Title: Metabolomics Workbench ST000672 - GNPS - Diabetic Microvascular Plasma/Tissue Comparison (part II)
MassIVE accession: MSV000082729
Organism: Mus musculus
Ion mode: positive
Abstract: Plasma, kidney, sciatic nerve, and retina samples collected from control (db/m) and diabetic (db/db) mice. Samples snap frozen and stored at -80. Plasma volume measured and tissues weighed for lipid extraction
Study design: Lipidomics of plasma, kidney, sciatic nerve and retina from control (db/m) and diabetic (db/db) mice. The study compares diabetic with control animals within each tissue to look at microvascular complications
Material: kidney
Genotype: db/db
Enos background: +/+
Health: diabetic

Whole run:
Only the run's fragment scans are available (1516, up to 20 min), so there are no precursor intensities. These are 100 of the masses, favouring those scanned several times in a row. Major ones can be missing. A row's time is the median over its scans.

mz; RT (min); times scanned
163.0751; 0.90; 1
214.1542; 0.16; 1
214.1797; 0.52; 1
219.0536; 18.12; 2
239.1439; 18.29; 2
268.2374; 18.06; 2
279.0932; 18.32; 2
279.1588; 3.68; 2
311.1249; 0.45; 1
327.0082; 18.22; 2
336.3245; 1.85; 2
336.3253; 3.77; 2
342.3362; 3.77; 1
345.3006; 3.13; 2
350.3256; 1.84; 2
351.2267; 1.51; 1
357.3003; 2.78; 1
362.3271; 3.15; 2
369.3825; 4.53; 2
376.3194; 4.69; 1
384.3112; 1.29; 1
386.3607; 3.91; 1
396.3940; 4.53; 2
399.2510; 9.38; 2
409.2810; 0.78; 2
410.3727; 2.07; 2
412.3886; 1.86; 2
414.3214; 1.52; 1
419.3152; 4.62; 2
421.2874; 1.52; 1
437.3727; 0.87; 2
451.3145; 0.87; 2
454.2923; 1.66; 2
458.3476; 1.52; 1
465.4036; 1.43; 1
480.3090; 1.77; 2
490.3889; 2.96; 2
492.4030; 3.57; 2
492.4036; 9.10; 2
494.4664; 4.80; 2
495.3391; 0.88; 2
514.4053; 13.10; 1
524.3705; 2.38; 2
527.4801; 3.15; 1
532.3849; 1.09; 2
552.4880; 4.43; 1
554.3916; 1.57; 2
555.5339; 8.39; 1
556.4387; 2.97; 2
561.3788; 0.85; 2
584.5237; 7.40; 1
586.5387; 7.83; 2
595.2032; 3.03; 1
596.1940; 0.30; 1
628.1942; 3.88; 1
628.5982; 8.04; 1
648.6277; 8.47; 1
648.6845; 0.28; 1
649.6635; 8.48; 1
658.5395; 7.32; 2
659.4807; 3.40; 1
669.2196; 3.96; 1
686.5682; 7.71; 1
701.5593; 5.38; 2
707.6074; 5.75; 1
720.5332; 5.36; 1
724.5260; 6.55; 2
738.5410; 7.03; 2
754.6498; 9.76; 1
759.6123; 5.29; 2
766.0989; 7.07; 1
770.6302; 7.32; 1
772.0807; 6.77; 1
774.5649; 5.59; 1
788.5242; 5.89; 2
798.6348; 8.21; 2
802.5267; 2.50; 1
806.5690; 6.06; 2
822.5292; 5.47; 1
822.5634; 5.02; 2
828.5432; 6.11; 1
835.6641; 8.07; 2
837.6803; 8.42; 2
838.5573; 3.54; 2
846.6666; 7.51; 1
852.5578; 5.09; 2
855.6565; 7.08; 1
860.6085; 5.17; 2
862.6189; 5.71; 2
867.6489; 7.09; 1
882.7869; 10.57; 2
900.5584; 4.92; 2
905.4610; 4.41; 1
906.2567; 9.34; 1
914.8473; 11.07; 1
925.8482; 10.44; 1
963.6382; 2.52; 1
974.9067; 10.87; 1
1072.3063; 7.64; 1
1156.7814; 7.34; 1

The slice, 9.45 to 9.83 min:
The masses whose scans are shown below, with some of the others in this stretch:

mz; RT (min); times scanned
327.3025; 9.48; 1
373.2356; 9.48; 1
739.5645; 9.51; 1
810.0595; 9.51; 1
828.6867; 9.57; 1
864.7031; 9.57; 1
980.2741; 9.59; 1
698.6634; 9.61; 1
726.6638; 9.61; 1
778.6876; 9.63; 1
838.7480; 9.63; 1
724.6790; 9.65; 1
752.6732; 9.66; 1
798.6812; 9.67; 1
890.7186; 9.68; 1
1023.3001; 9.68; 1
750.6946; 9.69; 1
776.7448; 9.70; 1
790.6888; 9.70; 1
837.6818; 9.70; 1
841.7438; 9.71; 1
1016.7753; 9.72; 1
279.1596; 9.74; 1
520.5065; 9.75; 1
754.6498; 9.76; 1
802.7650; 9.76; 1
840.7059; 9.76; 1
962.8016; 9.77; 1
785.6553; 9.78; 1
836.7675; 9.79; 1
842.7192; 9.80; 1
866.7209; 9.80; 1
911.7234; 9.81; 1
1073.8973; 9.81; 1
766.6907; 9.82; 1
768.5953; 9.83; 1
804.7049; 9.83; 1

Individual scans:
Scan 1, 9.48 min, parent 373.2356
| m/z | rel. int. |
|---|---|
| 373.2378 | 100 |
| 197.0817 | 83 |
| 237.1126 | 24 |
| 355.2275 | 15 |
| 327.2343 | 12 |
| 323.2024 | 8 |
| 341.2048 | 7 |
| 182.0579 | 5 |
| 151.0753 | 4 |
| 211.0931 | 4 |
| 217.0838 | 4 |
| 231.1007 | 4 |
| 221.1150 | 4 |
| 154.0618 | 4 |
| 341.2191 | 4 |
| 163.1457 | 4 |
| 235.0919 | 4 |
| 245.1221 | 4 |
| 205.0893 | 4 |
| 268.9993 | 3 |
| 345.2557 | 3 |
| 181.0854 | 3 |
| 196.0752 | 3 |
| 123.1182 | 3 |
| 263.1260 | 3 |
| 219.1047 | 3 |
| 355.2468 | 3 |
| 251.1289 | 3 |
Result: Ion formula C23H33O4+; adduct and structure open.
Peaks:
- 373.2378 = C23H33O4+ precursor
- 355.2275 = C23H31O3+
- 327.2343 = C22H31O2+
- 323.2024 = C22H27O2+
- 237.1126 = C13H17O4+
- 197.0817 = C10H13O4+
- 181.0854 = C10H13O3+
- 151.0753 = C9H11O2+
Chance of each structure for C23H32O4 [M+H]+:
- Metachromin T, COc1cc(OC)c2c(c1O)C=CC(C)(CCC1(C)CCC=C(C)C1C)O2 5%
- CC=C(CC1=C(C)C(=O)C(OC)=C(OC)C1=O)CC(C)(C)CC=C1CC1C 4%
- COC1=CC(=O)C(OC)=C(CC2(C)C(C)CCC3(C)C(C)=CCCC32)C1=O 3%
- none of these 88%

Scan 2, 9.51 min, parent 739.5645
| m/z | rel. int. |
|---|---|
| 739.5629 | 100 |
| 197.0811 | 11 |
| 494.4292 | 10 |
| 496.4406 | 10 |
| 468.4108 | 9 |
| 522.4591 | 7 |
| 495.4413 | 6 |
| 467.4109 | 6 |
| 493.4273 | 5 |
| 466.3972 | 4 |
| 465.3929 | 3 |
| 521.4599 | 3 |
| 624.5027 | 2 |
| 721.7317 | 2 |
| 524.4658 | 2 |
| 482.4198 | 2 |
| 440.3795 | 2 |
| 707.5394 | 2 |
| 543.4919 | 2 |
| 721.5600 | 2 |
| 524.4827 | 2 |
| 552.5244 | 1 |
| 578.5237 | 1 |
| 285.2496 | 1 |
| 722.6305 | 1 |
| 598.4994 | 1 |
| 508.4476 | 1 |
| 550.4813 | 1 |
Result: Precursor loses H2O to 721.5600, CH4O to 707.5394.

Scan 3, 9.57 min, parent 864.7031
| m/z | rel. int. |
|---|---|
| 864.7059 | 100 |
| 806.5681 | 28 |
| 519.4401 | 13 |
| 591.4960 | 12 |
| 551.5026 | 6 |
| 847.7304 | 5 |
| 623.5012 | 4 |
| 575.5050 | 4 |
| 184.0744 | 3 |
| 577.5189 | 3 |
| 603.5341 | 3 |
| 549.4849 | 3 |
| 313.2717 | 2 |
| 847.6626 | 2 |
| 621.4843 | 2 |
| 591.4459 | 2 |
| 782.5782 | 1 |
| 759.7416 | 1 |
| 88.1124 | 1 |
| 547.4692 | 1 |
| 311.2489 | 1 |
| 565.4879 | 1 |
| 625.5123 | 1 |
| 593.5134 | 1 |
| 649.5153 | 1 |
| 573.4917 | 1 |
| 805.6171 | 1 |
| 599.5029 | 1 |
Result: [M+NH4]+ of TG 52:8, C55H90O6 (rule-based lipid annotation). Only the total of carbons and double bonds is known.
Peaks:
- 864.7059 = C55H94NO6+ precursor
- 603.5341 = C39H71O4+
- 591.4459 = C39H59O4+
- 577.5189 = C37H69O4+
- 575.5050 = C37H67O4+
- 551.5026 = C35H67O4+
- 519.4401 = C33H59O4+

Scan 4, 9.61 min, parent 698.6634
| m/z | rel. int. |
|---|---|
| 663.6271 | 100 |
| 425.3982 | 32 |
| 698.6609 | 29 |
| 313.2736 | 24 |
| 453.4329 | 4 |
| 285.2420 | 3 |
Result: DG 16:0_24:0, C43H84O5, [M+NH4]+; diacylglycerol by its class-specific fragments.
Peaks:
- 698.6609 = C43H88NO5+ precursor
- 663.6271 = C43H83O4+
- 453.4329 = C29H57O3+
- 425.3982 = C27H53O3+
- 313.2736 = C19H37O3+

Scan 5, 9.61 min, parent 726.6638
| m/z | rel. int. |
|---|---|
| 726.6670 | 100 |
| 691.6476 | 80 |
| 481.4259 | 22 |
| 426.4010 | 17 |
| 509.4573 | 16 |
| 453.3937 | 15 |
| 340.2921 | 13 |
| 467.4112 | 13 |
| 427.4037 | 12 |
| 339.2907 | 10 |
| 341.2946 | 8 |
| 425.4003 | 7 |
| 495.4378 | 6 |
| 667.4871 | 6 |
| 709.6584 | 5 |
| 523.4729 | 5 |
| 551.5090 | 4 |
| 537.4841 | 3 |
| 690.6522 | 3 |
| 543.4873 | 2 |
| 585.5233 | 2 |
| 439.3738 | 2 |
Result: Ion formula probably C44H88NO6+. A better scan would help confirm this.
Peaks:
- 726.6670 = C44H88NO6+ precursor
- 523.4729 = C33H63O4+
- 509.4573 = C32H61O4+
- 481.4259 = C30H57O4+
- 467.4112 = C29H55O4+
- 453.3937 = C28H53O4+
- 425.4003 = C27H53O3+
- 339.2907 = C21H39O3+

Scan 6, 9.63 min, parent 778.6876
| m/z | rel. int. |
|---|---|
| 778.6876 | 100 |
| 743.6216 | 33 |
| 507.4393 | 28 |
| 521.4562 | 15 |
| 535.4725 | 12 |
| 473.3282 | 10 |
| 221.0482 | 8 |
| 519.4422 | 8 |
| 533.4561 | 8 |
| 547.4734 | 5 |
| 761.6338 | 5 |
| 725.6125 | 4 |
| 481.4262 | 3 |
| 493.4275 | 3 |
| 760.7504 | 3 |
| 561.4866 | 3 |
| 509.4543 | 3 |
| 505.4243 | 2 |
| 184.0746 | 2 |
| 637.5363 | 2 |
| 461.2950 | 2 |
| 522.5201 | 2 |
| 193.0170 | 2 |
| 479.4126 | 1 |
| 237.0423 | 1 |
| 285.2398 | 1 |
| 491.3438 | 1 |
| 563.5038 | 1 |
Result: The ion is best explained as C48H92NO6+.
Peaks:
- 778.6876 = C48H92NO6+ precursor
- 561.4866 = C36H65O4+
- 547.4734 = C35H63O4+
- 535.4725 = C34H63O4+
- 533.4561 = C34H61O4+
- 521.4562 = C33H61O4+
- 519.4422 = C33H59O4+
- 507.4393 = C32H59O4+
- 505.4243 = C32H57O4+
- 493.4275 = C31H57O4+
- 481.4262 = C30H57O4+
- 479.4126 = C30H55O4+

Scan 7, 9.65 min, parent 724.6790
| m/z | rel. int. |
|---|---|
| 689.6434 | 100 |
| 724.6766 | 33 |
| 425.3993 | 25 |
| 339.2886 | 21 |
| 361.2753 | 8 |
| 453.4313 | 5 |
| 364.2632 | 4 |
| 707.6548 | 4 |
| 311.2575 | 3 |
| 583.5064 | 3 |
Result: Lipid: DG 18:1_24:0 (C45H86O5, [M+NH4]+).
Peaks:
- 724.6766 = C45H90NO5+ precursor
- 707.6548 = C45H87O5+
- 689.6434 = C45H85O4+
- 453.4313 = C29H57O3+
- 425.3993 = C27H53O3+
- 361.2753 = C23H37O3+
- 339.2886 = C21H39O3+

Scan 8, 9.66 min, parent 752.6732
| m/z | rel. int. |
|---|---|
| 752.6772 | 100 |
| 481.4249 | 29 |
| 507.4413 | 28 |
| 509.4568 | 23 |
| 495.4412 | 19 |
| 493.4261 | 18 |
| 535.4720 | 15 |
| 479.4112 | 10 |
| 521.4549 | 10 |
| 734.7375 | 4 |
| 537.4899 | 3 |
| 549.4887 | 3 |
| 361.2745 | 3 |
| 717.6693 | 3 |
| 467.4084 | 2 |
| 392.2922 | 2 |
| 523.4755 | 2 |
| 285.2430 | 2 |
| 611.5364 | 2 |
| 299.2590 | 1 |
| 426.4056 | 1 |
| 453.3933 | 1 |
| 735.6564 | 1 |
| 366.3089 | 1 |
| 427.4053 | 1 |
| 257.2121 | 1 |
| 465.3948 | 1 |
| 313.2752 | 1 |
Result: Level 3: TG 43:1 | C46H86O6 | [M+NH4]+.
Peaks:
- 752.6772 = C46H90NO6+ precursor
- 717.6693 = C46H87NO4+•
- 549.4887 = C35H65O4+
- 537.4899 = C34H65O4+
- 535.4720 = C34H63O4+
- 523.4755 = C33H63O4+
- 521.4549 = C33H61O4+
- 509.4568 = C32H61O4+
- 507.4413 = C32H59O4+
- 495.4412 = C31H59O4+
- 493.4261 = C31H57O4+
- 481.4249 = C30H57O4+
- 479.4112 = C30H55O4+
- 467.4084 = C29H55O4+
- 361.2745 = C23H37O3+
- 299.2590 = C18H35O3+
- 285.2430 = C17H33O3+

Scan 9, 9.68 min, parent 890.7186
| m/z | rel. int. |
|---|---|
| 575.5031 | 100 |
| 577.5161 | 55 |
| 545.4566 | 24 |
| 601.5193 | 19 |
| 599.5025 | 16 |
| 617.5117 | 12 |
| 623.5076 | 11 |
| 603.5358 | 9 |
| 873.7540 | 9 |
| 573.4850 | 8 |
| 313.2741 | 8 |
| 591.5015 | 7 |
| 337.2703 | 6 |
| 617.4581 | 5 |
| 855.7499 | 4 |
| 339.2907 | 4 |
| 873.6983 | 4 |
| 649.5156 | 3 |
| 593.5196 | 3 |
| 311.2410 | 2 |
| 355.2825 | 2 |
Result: triacylglycerol; TG 54:9; C57H92O6; [M+NH4]+.
Peaks:
- 623.5076 = C41H67O4+
- 617.4581 = C41H61O4+
- 603.5358 = C39H71O4+
- 601.5193 = C39H69O4+
- 599.5025 = C39H67O4+
- 591.5015 = C37H67O5+
- 575.5031 = C37H67O4+
- 545.4566 = C35H61O4+
- 339.2907 = C21H39O3+
- 313.2741 = C19H37O3+

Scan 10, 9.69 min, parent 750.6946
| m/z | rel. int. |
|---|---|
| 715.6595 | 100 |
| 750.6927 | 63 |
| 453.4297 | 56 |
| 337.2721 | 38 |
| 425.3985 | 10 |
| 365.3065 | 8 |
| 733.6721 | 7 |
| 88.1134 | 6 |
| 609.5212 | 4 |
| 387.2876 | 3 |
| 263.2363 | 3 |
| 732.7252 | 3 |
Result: Lipid: DG 18:2_26:0 (C47H88O5, [M+NH4]+).
Peaks:
- 750.6927 = C47H92NO5+ precursor
- 733.6721 = C47H89O5+
- 715.6595 = C47H87O4+
- 453.4297 = C29H57O3+
- 425.3985 = C27H53O3+
- 365.3065 = C23H41O3+

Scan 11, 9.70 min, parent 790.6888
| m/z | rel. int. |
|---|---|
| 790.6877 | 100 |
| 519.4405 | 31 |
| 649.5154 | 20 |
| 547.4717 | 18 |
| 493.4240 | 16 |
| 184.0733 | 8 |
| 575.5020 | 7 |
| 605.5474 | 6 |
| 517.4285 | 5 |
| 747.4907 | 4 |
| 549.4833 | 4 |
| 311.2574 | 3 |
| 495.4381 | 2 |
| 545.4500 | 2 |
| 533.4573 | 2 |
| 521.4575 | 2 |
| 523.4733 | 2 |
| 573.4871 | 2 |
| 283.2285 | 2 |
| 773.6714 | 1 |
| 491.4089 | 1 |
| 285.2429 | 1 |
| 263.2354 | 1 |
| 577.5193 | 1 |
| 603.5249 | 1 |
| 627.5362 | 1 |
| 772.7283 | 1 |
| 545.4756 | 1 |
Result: Lipid: TG 46:3 (C49H88O6, [M+NH4]+).
Peaks:
- 790.6877 = C49H92NO6+ precursor
- 773.6714 = C49H89O6+
- 575.5020 = C37H67O4+
- 573.4871 = C37H65O4+
- 547.4717 = C35H63O4+
- 533.4573 = C34H61O4+
- 523.4733 = C33H63O4+
- 521.4575 = C33H61O4+
- 519.4405 = C33H59O4+
- 517.4285 = C33H57O4+
- 493.4240 = C31H57O4+
- 311.2574 = C19H35O3+
- 283.2285 = C17H31O3+

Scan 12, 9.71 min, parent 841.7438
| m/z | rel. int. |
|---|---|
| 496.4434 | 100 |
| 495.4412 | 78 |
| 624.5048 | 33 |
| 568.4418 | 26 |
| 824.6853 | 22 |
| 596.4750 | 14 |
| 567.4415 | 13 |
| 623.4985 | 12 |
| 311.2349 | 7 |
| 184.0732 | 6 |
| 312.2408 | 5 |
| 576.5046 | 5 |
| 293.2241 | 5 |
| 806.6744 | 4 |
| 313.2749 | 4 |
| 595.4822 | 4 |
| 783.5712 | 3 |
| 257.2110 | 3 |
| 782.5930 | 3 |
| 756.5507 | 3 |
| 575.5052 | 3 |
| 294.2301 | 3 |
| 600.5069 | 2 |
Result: Likely siloxane background ion. A better scan would help confirm this.

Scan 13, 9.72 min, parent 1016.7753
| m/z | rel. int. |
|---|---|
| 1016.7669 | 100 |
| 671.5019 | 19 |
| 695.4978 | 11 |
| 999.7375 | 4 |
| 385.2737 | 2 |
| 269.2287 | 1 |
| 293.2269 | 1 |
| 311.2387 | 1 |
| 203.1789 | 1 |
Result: C67H102NO6+; most likely C67H98O6 as [M+NH4]+. No structure assigned.
Peaks:
- 1016.7669 = C67H102NO6+ precursor
- 671.5019 = C45H67O4+
- 385.2737 = C25H37O3+

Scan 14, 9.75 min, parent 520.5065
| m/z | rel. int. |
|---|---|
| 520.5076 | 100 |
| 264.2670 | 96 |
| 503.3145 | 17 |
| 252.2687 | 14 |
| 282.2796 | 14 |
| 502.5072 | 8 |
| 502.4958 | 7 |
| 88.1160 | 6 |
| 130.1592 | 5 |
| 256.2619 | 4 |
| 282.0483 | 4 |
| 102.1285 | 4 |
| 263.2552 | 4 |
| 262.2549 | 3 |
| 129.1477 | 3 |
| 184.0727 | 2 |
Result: The ion is best explained as C34H66NO2+.
Peaks:
- 520.5076 = C34H66NO2+ precursor
- 282.2796 = C18H36NO+
- 252.2687 = C17H34N+
- 130.1592 = C8H20N+
- 102.1285 = C6H16N+

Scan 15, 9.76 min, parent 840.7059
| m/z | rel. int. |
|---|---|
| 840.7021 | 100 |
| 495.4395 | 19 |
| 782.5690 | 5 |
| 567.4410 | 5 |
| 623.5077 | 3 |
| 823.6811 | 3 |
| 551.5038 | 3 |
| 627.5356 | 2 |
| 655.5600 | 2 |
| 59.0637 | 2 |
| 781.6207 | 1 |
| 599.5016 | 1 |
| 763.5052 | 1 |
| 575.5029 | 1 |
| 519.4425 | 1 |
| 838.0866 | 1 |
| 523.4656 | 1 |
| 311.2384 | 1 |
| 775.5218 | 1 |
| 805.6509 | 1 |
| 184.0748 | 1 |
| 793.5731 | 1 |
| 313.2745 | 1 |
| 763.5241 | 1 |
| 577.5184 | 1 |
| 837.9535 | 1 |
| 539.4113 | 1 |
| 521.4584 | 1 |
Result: triacylglycerol; TG 50:6; C53H90O6; [M+NH4]+.
Peaks:
- 840.7021 = C53H94NO6+ precursor
- 823.6811 = C53H91O6+
- 627.5356 = C41H71O4+
- 623.5077 = C41H67O4+
- 599.5016 = C39H67O4+
- 577.5184 = C37H69O4+
- 575.5029 = C37H67O4+
- 567.4410 = C37H59O4+
- 551.5038 = C35H67O4+
- 539.4113 = C35H55O4+
- 521.4584 = C33H61O4+
- 519.4425 = C33H59O4+
- 495.4395 = C31H59O4+
- 313.2745 = C19H37O3+
- 311.2384 = C22H31O+

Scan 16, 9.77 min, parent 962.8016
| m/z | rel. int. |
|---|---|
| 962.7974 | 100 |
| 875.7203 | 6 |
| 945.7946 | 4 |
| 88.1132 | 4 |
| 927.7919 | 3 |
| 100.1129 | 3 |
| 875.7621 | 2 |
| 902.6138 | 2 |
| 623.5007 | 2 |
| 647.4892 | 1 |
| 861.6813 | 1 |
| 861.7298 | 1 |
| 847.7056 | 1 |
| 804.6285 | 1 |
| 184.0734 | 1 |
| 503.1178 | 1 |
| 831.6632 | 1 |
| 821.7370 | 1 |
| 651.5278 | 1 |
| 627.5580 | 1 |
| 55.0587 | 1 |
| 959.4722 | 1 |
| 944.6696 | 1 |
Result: Ion formula probably C56H109NNaO9+. Another ion of the same compound would help confirm this.
Peaks:
- 962.7974 = C56H109NNaO9+ precursor
- 861.6813 = C50H94NaO9+
- 647.4892 = C37H68NaO7+
- 627.5580 = C38H75O6+
- 100.1129 = C6H14N+
- 88.1132 = C5H14N+

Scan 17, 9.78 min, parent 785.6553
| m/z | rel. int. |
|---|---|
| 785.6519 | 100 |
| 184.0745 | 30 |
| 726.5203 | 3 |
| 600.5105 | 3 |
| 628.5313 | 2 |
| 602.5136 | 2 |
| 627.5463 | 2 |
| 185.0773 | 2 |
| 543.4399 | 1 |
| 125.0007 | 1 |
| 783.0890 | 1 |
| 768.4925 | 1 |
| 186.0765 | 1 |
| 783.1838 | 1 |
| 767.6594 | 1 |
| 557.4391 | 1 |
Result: Level 3: SM 40:2;O2 | C45H89N2O6P | [M+H]+. Only the total of carbons and double bonds is known.
Peaks:
- 785.6519 = C45H90N2O6P+ precursor
- 627.5463 = C38H76O4P+
- 600.5105 = C35H71NO4P+
- 184.0745 = C5H15NO4P+

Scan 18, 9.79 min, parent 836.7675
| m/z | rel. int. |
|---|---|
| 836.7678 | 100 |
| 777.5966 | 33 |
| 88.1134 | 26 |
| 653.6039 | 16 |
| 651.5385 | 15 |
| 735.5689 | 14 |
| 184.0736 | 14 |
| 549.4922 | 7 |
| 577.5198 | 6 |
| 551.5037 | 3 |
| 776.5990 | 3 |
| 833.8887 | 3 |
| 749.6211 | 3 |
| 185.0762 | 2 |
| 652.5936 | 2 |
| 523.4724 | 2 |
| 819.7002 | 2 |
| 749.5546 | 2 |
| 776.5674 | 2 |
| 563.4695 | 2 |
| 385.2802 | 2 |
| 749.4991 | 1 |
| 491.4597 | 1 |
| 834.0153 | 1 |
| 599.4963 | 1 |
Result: Precursor ion composition C52H102NO6+; no structure assigned.
Peaks:
- 836.7678 = C52H102NO6+ precursor
- 577.5198 = C37H69O4+
- 551.5037 = C35H67O4+
- 549.4922 = C35H65O4+
- 523.4724 = C33H63O4+

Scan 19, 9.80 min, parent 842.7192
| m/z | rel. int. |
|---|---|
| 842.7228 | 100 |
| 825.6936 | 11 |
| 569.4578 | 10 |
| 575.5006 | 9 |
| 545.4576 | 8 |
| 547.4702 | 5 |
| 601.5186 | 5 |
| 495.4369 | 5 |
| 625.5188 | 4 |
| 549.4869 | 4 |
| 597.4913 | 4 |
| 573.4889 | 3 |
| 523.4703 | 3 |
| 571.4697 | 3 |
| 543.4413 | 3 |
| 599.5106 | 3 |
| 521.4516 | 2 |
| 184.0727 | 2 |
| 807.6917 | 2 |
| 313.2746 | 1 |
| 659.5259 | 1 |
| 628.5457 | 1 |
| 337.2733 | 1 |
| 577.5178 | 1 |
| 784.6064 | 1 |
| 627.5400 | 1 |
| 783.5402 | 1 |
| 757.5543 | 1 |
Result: Ion formula C53H96NO6+; adduct and structure open.
Peaks:
- 842.7228 = C53H96NO6+ precursor
- 807.6917 = C53H91O5+
- 659.5259 = C41H71O6+
- 628.5457 = C41H72O4+•
- 627.5400 = C41H71O4+
- 625.5188 = C41H69O4+
- 601.5186 = C39H69O4+
- 597.4913 = C39H65O4+
- 577.5178 = C37H69O4+
- 573.4889 = C37H65O4+
- 569.4578 = C37H61O4+
- 549.4869 = C35H65O4+
- 547.4702 = C35H63O4+
- 545.4576 = C35H61O4+
- 543.4413 = C35H59O4+
- 523.4703 = C33H63O4+
- 337.2733 = C21H37O3+
- 313.2746 = C19H37O3+

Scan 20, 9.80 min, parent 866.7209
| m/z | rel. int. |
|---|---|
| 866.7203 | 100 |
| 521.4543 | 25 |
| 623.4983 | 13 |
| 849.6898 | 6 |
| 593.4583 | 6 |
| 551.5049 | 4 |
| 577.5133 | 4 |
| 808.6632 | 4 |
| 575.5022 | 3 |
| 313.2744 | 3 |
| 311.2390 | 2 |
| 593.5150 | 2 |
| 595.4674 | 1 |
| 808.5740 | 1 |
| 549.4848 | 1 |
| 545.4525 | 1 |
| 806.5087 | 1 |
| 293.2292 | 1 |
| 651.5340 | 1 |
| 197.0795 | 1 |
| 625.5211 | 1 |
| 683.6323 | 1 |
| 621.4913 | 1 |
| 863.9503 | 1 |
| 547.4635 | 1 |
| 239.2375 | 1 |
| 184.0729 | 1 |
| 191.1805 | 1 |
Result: Ion formula C55H96NO6+; adduct and structure open. A better scan would help confirm this.

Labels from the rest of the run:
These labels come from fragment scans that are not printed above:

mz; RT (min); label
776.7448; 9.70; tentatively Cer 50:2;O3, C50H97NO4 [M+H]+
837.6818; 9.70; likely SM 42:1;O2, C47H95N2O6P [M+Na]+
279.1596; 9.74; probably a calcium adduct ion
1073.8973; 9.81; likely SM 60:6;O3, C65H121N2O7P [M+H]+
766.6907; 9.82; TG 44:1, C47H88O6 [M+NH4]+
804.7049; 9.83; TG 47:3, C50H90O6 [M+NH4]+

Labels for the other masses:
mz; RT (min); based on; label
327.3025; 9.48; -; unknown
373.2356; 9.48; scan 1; C23H33O4+
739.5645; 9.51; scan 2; unknown
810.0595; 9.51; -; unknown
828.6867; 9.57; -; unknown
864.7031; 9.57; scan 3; TG 52:8, C55H90O6 [M+NH4]+
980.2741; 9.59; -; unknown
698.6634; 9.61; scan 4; DG 16:0_24:0, C43H84O5 [M+NH4]+
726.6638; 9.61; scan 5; tentatively C44H88NO6+
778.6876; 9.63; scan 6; C48H92NO6+
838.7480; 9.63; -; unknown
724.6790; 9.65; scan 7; DG 18:1_24:0, C45H86O5 [M+NH4]+
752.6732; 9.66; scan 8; TG 43:1, C46H86O6 [M+NH4]+
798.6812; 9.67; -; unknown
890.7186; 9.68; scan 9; TG 54:9, C57H92O6 [M+NH4]+
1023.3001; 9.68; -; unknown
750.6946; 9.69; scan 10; DG 18:2_26:0, C47H88O5 [M+NH4]+
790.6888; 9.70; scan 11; TG 46:3, C49H88O6 [M+NH4]+
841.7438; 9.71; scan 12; probably a siloxane background ion
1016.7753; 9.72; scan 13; probably C67H98O6 [M+NH4]+
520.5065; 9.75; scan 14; C34H66NO2+
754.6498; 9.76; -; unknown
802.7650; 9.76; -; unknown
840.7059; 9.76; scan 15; TG 50:6, C53H90O6 [M+NH4]+
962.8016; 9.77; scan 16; tentatively C56H109NNaO9+
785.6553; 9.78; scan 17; SM 40:2;O2, C45H89N2O6P [M+H]+
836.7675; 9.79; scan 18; C52H102NO6+
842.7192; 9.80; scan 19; C53H96NO6+
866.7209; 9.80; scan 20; probably C55H96NO6+
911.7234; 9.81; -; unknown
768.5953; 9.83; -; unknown